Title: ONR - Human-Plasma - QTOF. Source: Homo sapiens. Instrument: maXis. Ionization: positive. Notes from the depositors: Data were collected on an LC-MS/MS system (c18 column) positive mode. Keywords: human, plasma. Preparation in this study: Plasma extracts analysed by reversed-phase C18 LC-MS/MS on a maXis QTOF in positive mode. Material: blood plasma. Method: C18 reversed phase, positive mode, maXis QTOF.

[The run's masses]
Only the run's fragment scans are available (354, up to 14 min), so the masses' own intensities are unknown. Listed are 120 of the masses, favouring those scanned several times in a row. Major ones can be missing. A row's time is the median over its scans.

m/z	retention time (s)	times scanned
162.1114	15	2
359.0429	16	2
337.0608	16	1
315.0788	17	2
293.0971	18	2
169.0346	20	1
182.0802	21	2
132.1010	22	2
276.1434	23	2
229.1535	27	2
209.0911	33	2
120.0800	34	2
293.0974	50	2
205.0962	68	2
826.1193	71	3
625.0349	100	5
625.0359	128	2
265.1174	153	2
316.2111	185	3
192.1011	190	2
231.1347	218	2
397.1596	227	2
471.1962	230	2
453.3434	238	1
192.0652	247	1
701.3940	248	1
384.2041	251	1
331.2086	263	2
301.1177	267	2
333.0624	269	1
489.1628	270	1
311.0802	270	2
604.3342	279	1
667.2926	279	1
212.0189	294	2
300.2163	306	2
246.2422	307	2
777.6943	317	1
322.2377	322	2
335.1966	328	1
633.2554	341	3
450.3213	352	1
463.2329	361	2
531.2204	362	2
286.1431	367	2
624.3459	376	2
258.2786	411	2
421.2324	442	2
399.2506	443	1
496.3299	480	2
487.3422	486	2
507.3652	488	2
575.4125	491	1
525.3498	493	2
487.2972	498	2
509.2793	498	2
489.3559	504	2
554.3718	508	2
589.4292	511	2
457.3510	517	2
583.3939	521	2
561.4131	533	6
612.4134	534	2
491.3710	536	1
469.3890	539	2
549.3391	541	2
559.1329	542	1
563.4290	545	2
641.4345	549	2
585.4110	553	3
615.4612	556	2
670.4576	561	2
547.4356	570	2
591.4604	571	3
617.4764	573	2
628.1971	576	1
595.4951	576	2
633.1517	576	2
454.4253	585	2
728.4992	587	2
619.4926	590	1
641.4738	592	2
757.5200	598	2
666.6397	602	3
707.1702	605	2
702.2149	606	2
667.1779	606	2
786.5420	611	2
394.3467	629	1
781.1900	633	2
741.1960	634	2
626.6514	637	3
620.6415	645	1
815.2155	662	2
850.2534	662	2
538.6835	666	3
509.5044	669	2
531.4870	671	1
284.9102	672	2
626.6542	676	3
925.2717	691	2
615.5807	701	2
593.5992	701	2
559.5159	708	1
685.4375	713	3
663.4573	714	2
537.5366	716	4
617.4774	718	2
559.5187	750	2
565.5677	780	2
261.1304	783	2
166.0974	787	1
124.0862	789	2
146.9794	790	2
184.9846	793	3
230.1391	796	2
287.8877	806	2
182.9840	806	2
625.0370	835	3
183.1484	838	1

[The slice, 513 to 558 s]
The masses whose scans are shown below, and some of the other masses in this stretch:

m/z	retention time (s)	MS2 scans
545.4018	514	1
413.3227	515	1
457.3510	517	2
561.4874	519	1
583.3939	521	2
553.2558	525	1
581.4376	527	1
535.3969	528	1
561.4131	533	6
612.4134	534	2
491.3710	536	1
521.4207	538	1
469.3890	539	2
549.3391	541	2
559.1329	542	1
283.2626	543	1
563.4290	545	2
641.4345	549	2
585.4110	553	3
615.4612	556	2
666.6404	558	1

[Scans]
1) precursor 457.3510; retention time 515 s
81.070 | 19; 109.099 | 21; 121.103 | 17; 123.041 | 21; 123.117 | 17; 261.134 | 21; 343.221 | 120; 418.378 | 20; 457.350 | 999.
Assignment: By mass alone: 123.117 C9H15+, 81.070 C6H9+. No formula scored well. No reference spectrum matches.

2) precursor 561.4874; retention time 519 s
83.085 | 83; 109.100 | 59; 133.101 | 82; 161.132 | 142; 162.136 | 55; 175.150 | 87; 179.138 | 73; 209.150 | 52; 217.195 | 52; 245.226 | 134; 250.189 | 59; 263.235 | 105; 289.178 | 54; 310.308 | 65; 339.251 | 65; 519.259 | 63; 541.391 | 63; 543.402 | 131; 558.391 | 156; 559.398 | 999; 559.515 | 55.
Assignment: Best ion formula, uncertain: C36H65O4+.

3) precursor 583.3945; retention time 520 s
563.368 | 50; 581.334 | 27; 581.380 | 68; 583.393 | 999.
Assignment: Best ion formula, uncertain: C34H56NaO6+.

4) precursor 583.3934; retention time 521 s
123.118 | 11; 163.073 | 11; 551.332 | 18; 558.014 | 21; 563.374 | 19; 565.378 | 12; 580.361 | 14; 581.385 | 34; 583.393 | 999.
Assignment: Best ion formula, uncertain: C34H56NaO6+. A better scan would help confirm this.

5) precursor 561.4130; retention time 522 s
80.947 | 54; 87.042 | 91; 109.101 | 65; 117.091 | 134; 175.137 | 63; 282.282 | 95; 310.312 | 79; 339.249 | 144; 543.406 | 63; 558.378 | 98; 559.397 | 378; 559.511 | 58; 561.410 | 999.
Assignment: Best ion formula, uncertain: C34H57O6+. A better scan would help confirm this.

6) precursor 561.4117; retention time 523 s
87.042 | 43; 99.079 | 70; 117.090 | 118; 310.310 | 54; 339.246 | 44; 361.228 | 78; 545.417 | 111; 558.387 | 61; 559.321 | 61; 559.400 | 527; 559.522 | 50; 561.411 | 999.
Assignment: Best ion formula, uncertain: C34H57O6+. A better scan would help confirm this.

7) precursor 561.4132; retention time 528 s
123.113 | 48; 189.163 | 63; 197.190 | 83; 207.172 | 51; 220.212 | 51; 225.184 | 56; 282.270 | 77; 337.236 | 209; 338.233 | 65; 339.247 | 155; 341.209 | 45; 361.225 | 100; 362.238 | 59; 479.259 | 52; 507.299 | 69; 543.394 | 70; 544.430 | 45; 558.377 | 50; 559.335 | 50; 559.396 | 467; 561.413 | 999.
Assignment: Best ion formula, uncertain: C34H57O6+. A better scan would help confirm this.

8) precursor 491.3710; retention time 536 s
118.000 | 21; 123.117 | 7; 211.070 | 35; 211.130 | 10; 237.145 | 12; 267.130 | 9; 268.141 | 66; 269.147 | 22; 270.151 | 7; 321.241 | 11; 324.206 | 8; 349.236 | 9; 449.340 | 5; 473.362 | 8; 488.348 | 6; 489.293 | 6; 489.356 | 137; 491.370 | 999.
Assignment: Best ion formula, uncertain: C30H51O5+. A better scan would help confirm this.

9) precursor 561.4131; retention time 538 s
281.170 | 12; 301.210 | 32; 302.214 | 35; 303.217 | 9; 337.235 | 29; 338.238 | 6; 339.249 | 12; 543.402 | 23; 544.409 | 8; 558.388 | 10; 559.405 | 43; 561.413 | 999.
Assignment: Best ion formula, uncertain: C34H57O6+. A better scan would help confirm this.

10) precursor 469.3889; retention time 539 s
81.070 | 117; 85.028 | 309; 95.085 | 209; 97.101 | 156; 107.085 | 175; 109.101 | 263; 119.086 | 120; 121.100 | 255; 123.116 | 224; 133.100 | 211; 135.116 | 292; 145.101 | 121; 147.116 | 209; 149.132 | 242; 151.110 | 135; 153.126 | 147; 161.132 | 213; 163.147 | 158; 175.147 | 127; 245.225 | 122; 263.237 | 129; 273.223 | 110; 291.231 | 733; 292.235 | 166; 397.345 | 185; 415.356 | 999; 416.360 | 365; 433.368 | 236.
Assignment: Best ion formula, uncertain: C28H53O5+. A better scan would help confirm this. Estimated probability 0.82.
Annotated peaks: m/z 433.368 C28H49O3+ | m/z 415.356 C28H47O2+ | m/z 397.345 C28H45O+ | m/z 263.237 C18H31O+ | m/z 245.225 C18H29+ | m/z 175.147 C13H19+ | m/z 163.147 C12H19+ | m/z 161.132 C12H17+ | m/z 153.126 C10H17O+ | m/z 151.110 C10H15O+ | m/z 149.132 C11H17+ | m/z 147.116 C11H15+ | m/z 145.101 C11H13+ | m/z 135.116 C10H15+ | m/z 133.100 C10H13+ | m/z 123.116 C9H15+ | m/z 121.100 C9H13+ | m/z 119.086 C9H11+ | m/z 109.101 C8H13+ | m/z 107.085 C8H11+ | m/z 97.101 C7H13+ | m/z 95.085 C7H11+ | m/z 85.028 C4H5O2+ | m/z 81.070 C6H9+
Ranked candidates for C28H52O5 [M+H]+: CC(CCCC(C)(O)CCCC(C)C(=O)O)CCCC1(C)CCC2CC(O)C(C)C(C)C2O1 0.10 | something else 0.90

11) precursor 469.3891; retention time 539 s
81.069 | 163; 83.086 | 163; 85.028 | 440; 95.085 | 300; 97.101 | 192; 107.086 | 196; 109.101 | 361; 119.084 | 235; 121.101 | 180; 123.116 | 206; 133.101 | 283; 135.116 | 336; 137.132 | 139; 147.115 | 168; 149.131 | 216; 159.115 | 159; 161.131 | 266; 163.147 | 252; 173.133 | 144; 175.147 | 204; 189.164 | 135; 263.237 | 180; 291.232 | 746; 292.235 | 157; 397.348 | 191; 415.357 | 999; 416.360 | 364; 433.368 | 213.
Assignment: Best ion formula, uncertain: C28H53O5+. A better scan would help confirm this. Estimated probability 0.82.
Annotated peaks: m/z 433.368 C28H49O3+ | m/z 415.357 C28H47O2+ | m/z 263.237 C18H31O+ | m/z 189.164 C14H21+ | m/z 175.147 C13H19+ | m/z 173.133 C13H17+ | m/z 163.147 C12H19+ | m/z 161.131 C12H17+ | m/z 159.115 C12H15+ | m/z 149.131 C11H17+ | m/z 147.115 C11H15+ | m/z 137.132 C10H17+ | m/z 135.116 C10H15+ | m/z 133.101 C10H13+ | m/z 123.116 C9H15+ | m/z 121.101 C9H13+ | m/z 119.084 C9H11+ | m/z 109.101 C8H13+ | m/z 107.086 C8H11+ | m/z 97.101 C7H13+ | m/z 95.085 C7H11+ | m/z 85.028 C4H5O2+ | m/z 83.086 C6H11+ | m/z 81.069 C6H9+
Ranked candidates for C28H52O5 [M+H]+: CC(CCCC(C)(O)CCCC(C)C(=O)O)CCCC1(C)CCC2CC(O)C(C)C(C)C2O1 0.10 | something else 0.90

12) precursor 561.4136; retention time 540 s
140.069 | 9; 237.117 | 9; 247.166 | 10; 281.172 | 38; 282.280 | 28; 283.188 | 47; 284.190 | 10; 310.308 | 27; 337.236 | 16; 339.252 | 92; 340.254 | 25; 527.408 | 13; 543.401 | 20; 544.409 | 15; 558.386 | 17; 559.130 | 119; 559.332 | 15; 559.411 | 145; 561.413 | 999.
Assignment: Best ion formula, uncertain: C34H57O6+. A better scan would help confirm this.

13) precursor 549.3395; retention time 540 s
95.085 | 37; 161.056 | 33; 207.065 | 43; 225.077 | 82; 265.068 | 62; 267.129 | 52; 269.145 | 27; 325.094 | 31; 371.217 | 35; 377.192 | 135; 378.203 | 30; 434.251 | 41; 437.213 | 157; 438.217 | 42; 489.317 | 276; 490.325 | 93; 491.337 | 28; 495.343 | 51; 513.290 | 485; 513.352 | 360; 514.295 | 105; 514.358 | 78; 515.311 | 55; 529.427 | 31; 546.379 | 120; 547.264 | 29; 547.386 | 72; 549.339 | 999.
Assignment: Neutral losses: C2H4O2 to 489.317. By mass alone: 95.085 C7H11+. No formula scored well. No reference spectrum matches.

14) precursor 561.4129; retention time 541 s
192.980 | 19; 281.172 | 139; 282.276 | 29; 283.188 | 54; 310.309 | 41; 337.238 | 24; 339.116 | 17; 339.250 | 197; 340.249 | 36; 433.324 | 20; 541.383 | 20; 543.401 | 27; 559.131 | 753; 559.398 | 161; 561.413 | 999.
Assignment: Best ion formula, uncertain: C34H57O6+. A better scan would help confirm this.

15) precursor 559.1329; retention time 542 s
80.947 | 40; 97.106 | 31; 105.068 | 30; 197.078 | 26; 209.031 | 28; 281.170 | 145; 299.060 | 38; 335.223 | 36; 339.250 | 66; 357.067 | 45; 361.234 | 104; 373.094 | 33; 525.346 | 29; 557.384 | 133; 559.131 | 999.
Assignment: Reads as siloxane background ion. A better scan would help confirm this. Estimated probability 0.93.

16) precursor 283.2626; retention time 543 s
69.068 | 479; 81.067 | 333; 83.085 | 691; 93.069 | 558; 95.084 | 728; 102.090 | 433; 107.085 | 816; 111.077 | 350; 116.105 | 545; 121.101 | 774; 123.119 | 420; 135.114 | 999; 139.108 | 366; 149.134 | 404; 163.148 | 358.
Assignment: The ion is C18H35O2+. A better scan would help confirm this. Some main peaks are unassigned, so the spectrum may be mixed.

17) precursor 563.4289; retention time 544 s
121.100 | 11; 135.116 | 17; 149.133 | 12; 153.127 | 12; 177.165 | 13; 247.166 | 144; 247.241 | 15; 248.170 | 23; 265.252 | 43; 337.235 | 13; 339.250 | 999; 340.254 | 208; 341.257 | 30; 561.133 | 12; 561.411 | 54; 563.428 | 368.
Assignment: Best ion formula, uncertain: C32H60NaO6+. Estimated probability 0.59.
Annotated peaks: m/z 563.428 precursor | m/z 265.252 C18H33O+

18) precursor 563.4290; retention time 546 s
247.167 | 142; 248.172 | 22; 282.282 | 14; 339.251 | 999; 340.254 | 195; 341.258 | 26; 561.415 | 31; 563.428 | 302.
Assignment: Best ion formula, uncertain: C32H60NaO6+. Estimated probability 0.59.

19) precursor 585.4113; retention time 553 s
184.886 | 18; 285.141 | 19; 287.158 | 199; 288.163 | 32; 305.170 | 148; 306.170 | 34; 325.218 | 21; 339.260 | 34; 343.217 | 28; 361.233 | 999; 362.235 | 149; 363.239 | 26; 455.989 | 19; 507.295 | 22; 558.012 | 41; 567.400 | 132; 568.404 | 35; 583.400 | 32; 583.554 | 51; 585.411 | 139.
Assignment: Neutral losses: H2O to 567.400. No formula scored well. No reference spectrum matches.

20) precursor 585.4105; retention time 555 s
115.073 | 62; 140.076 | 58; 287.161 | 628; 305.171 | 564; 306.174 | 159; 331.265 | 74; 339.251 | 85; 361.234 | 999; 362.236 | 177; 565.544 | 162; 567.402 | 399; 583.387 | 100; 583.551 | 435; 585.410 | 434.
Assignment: Neutral losses: H2O to 567.402. Ranked ion formulas (unconfirmed): C31H57N2O8+, score 0.83. If right, neutral C31H56N2O8, [M+H]+. Assuming C31H57N2O8+: peaks explained: 567.402 C31H55N2O7+, 361.234 C17H33N2O6+, 339.251 C20H35O4+. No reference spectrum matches.

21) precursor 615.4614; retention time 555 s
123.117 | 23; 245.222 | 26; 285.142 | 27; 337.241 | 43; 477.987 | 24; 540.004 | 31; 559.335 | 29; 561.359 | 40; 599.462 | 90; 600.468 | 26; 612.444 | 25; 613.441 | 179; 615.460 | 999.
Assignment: Best ion formula, uncertain: C36H64NaO6+. A better scan would help confirm this.

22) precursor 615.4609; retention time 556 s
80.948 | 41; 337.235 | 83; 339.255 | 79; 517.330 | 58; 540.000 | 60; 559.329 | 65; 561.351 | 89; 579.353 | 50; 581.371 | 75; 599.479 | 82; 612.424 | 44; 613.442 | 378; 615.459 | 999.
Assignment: Best ion formula, uncertain: C36H64NaO6+. A better scan would help confirm this.

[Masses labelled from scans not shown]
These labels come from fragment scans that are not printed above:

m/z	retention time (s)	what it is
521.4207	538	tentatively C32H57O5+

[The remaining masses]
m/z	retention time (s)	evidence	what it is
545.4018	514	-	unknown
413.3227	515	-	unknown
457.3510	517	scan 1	unknown
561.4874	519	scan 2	tentatively C36H65O4+
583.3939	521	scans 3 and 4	tentatively C34H56NaO6+
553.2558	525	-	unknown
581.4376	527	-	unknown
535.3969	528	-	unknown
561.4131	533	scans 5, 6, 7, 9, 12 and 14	tentatively C34H57O6+
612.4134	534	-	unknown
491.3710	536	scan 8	tentatively C30H51O5+
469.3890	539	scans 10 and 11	tentatively C28H53O5+
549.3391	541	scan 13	unknown
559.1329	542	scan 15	probably a siloxane background ion
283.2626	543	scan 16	probably C18H35O2+ (the spectrum may be mixed)
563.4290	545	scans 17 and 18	tentatively C32H60NaO6+
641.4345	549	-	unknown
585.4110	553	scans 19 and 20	unknown
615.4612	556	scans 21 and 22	tentatively C36H64NaO6+
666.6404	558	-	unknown